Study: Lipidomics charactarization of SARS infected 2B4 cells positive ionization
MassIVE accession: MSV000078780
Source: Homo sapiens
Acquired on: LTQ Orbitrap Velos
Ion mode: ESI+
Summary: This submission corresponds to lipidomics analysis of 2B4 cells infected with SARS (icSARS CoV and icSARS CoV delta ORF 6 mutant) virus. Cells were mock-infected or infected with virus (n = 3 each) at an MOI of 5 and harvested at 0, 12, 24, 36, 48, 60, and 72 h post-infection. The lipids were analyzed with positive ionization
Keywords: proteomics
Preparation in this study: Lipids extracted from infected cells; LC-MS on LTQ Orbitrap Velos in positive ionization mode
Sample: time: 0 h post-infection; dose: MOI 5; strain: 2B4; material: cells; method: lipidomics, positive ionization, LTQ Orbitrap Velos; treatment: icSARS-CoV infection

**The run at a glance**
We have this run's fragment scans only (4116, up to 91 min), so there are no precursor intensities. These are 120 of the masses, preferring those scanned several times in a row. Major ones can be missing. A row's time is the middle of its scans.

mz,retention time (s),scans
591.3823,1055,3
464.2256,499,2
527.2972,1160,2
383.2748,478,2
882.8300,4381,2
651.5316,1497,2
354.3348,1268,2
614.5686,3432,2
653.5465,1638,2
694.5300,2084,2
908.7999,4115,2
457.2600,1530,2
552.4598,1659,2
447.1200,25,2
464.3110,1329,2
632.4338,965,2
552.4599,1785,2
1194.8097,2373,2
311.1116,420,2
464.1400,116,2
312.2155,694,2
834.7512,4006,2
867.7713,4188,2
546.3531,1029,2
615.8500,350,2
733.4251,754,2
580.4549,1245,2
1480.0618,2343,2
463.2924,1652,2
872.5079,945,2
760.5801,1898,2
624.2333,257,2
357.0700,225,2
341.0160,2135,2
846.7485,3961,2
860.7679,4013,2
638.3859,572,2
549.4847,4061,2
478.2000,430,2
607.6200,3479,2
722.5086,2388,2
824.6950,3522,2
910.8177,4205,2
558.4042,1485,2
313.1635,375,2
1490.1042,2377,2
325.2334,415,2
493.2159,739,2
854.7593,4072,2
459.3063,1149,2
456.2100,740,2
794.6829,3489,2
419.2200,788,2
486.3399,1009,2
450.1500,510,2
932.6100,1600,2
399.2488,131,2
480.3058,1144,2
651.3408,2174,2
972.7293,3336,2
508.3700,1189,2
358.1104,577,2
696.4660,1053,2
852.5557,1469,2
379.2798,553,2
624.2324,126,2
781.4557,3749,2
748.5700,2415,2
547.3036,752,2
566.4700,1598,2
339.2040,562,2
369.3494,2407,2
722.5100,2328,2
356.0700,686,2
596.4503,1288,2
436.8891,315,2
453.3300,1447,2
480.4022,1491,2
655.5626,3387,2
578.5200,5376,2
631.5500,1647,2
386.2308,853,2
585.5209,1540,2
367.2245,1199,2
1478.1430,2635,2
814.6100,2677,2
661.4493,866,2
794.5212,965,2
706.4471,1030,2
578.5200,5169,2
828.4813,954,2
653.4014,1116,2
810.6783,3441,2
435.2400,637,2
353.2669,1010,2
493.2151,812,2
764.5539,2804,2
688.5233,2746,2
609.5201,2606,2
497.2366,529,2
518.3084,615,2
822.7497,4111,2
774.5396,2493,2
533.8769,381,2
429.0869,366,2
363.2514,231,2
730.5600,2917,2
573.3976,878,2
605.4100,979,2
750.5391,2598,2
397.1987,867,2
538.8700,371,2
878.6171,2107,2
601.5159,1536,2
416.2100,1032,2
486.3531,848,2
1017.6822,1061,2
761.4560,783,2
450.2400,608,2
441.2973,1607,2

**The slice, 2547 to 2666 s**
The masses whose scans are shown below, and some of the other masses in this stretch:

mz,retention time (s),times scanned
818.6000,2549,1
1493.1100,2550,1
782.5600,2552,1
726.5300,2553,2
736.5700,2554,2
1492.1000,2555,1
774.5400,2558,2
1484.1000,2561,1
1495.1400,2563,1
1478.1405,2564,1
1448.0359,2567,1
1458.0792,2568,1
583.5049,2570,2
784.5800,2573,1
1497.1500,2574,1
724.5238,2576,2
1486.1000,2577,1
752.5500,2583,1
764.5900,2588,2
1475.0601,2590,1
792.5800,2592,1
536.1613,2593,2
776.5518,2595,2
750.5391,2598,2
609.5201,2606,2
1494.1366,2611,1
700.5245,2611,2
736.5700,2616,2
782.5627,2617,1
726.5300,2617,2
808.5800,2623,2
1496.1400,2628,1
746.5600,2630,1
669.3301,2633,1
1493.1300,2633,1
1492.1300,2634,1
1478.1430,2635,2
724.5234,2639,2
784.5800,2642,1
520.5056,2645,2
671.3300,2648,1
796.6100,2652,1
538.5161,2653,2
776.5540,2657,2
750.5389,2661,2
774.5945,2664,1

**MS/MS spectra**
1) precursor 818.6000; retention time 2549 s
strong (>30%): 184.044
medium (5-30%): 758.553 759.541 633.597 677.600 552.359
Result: Tentative composition C48H85NO7P+. This scan alone may not settle the call.

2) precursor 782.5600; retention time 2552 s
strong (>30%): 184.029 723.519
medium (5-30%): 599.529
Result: Tentatively the lipid PC 34:1 (C42H82NO8P, [M+Na]+). This scan alone may not settle the call.

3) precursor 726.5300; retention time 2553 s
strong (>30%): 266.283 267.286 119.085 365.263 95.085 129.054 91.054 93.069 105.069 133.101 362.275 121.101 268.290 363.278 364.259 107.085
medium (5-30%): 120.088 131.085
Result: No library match. Formula: undetermined. Low-mass fragments fit 133.101 C10H13+, 131.085 C10H11+, 129.054 C6H9O3+, 121.101 C9H13+, 119.085 C9H11+, 107.085 C8H11+, 105.069 C8H9+, 95.085 C7H11+, 93.069 C7H9+, 91.054 C7H7+.

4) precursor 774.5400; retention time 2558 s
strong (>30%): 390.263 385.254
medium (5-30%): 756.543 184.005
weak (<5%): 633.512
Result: Ion formula C45H77NO7P+; adduct and structure open. This scan alone may not settle the call.
Peak assignments: 390.263 C23H36NO4+

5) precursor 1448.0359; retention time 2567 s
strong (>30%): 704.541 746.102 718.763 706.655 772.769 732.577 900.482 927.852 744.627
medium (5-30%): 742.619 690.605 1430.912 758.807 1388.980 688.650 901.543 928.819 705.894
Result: Tentative composition C82H149N2O14P2+. Another ion of the same compound would help confirm this. Some main peaks are unassigned, so the spectrum may be mixed.

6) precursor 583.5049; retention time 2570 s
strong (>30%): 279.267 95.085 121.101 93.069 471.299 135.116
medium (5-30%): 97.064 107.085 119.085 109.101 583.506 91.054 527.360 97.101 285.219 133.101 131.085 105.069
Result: Tentative composition C39H67O3+.
Peak assignments: 583.506 precursor; 285.219 C20H29O+; 279.267 C19H35O+; 135.116 C10H15+; 133.101 C10H13+; 131.085 C10H11+; 121.101 C9H13+; 119.085 C9H11+; 109.101 C8H13+; 107.085 C8H11+; 105.069 C8H9+; 97.101 C7H13+; 97.064 C6H9O+; 95.085 C7H11+; 93.069 C7H9+; 91.054 C7H7+

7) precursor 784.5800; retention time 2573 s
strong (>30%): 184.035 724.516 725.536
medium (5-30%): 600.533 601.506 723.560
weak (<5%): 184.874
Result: Tentatively the lipid PC 36:3 (C44H82NO8P, [M+H]+).
Peak assignments: 600.533 C39H70NO3+; 184.035 C8H8O5+•

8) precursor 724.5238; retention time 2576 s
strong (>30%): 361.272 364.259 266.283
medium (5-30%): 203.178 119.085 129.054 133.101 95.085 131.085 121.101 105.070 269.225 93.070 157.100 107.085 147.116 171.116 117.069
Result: Ion formula C41H75NO7P+; adduct and structure open.
Peak assignments: 364.259 C18H39NO4P+; 361.272 C23H37O3+; 269.225 C20H29+; 266.283 C18H36N+; 203.178 C15H23+; 171.116 C13H15+; 157.100 C12H13+; 147.116 C11H15+; 133.101 C10H13+; 131.085 C10H11+; 129.054 C6H9O3+; 121.101 C9H13+; 119.085 C9H11+; 117.069 C9H9+; 107.085 C8H11+; 105.070 C8H9+; 95.085 C7H11+; 93.070 C7H9+

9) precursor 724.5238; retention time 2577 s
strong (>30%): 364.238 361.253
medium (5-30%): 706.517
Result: Ion formula C41H75NO7P+; adduct and structure open. This scan alone may not settle the call.
Peak assignments: 706.517 C41H73NO6P+; 361.253 C26H33O+

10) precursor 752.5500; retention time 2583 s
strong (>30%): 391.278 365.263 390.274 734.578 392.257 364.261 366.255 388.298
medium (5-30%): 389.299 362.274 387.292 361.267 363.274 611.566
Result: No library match. Formula: undetermined.

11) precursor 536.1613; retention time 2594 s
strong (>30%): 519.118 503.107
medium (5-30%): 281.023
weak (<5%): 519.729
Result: Likely siloxane background ion. This scan alone may not settle the call.

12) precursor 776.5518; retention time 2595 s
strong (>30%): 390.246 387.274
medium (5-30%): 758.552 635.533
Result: Ion formula C45H79NO7P+; adduct and structure open. This scan alone may not settle the call.

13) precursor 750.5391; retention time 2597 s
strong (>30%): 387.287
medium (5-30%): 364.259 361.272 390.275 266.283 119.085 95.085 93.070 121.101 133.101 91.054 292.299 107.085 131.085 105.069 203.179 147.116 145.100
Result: Ion formula C43H77NO7P+; adduct and structure open.
Peak assignments: 390.275 C20H41NO4P+; 387.287 C25H39O3+; 364.259 C18H39NO4P+; 361.272 C23H37O3+; 292.299 C20H38N+; 266.283 C18H36N+; 203.179 C15H23+; 147.116 C11H15+; 145.100 C11H13+; 133.101 C10H13+; 131.085 C10H11+; 121.101 C9H13+; 119.085 C9H11+; 107.085 C8H11+; 105.069 C8H9+; 95.085 C7H11+; 93.070 C7H9+; 91.054 C7H7+

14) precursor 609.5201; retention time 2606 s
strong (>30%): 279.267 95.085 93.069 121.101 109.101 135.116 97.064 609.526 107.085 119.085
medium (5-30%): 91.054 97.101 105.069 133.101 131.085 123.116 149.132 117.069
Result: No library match. Candidate ion formulas, none certain: C41H69O3+, score 0.67. Top candidate: [M+H]+ of C41H68O3. Under C41H69O3+: fragment formulas: 279.267 C19H35O+, 149.132 C11H17+, 135.116 C10H15+, 133.101 C10H13+, 131.085 C10H11+, 123.116 C9H15+, 121.101 C9H13+, 119.085 C9H11+, 117.069 C9H9+, 109.101 C8H13+, 107.085 C8H11+, 105.069 C8H9+, 97.101 C7H13+, 97.064 C6H9O+, 95.085 C7H11+, 93.069 C7H9+, 91.054 C7H7+.

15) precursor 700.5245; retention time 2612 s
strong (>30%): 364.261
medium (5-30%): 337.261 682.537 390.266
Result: Tentative composition C39H75NO7P+.
Peak assignments: 337.261 C20H35NO3+•

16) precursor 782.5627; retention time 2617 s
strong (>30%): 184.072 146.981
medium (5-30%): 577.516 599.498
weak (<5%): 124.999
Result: Ion formula C42H82NNaO8P+; adduct and structure open.
Peak assignments: 599.498 C37H68NaO4+; 146.981 C2H5NaO4P+

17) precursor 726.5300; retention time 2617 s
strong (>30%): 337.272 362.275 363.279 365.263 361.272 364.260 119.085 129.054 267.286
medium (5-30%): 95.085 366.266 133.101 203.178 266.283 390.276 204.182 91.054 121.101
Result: Tentative composition C41H75NO7P+. What was isolated is the M+2 isotope of that ion.

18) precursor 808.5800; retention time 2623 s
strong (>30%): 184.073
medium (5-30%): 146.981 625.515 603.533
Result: Tentative composition C44H84NNaO8P+. This scan alone may not settle the call.
Peak assignments: 146.981 C2H5NaO4P+

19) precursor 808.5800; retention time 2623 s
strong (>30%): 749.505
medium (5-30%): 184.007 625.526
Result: Ion C44H84NNaO8P+, likely [M+Na]+ of C44H84NO8P; structure open.
Peak assignments: 749.505 C41H75NaO8P+; 625.526 C36H75NaO4P+

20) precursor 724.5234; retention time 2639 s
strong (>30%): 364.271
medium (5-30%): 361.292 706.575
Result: Ion formula C41H75NO7P+; adduct and structure open. This scan alone may not settle the call.

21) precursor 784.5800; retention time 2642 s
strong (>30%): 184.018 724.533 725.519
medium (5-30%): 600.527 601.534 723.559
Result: Tentative composition C44H83NO8P+. Some main peaks are unassigned, so the spectrum may be mixed.

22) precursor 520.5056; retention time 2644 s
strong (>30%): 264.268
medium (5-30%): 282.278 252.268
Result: Tentatively the lipid Cer 34:1;O2 (C34H67NO3, [M+H-H2O]+).
Peak assignments: 282.278 C18H36NO+; 264.268 C18H34N+; 252.268 C17H34N+

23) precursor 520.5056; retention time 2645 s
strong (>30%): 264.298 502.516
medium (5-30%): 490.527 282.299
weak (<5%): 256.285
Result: Ion formula C34H66NO2+; adduct and structure open. This scan alone may not settle the call. Some main peaks are unassigned, so the spectrum may be mixed.

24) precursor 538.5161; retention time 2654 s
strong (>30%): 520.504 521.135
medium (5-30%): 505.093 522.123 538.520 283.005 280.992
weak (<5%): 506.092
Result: Tentative composition C34H68NO3+. This scan alone may not settle the call. Some main peaks are unassigned, so the spectrum may be mixed.

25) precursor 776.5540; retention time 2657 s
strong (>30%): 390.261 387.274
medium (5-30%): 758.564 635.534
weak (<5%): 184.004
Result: [M+H]+ of PE O-40:7, C45H78NO7P. This scan alone may not settle the call.
Peak assignments: 390.261 C23H36NO4+

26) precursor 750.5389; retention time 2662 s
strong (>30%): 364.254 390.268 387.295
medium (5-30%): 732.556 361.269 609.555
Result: Ion formula C43H77NO7P+; adduct and structure open. This scan alone may not settle the call.

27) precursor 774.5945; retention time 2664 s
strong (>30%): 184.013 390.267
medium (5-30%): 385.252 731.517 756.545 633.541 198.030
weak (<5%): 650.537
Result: Tentative composition C43H85NO8P+. This scan alone may not settle the call.

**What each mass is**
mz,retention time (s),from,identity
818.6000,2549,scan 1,tentatively C48H85NO7P+
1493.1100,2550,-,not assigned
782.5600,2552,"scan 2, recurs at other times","tentatively PC 34:1, C42H82NO8P [M+Na]+ (perhaps background, or a peak's tail)"
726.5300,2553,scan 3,not assigned
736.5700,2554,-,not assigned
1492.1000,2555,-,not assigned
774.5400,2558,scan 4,probably C45H77NO7P+
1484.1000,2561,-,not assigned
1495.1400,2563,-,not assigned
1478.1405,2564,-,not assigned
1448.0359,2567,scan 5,tentatively C82H149N2O14P2+ (the spectrum may be mixed)
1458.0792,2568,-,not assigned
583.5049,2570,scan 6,tentatively C39H67O3+
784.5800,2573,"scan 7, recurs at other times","tentatively PC 36:3, C44H82NO8P [M+H]+ (perhaps background, or a peak's tail)"
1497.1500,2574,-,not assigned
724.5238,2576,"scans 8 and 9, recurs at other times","C41H75NO7P+ (perhaps background, or a peak's tail)"
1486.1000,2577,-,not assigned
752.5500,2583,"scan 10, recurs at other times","not assigned (perhaps background, or a peak's tail)"
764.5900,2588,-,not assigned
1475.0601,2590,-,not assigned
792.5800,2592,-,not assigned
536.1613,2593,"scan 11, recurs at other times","probably a siloxane background ion (perhaps background, or a peak's tail)"
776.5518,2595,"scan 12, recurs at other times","probably C45H79NO7P+ (perhaps background, or a peak's tail)"
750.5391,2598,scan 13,C43H77NO7P+
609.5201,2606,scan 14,not assigned
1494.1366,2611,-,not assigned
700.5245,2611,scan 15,tentatively C39H75NO7P+
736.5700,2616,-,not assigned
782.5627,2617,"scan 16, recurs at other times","C42H82NNaO8P+ (perhaps background, or a peak's tail)"
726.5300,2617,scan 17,perhaps an isotope peak of C41H75NO7P+
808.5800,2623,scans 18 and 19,probably C44H84NO8P [M+Na]+
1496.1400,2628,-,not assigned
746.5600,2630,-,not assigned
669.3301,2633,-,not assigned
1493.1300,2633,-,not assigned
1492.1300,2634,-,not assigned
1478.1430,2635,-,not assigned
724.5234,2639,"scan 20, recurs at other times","probably C41H75NO7P+ (perhaps background, or a peak's tail)"
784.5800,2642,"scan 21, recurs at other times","tentatively C44H83NO8P+ (the spectrum may be mixed) (perhaps background, or a peak's tail)"
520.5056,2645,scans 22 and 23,"tentatively Cer 34:1;O2, C34H67NO3 [M+H-H2O]+"
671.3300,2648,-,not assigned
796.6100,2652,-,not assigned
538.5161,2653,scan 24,tentatively C34H68NO3+ (the spectrum may be mixed)
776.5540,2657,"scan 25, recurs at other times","likely PE O-40:7, C45H78NO7P [M+H]+ (perhaps background, or a peak's tail)"
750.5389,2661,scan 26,probably C43H77NO7P+
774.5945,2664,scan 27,tentatively C43H85NO8P+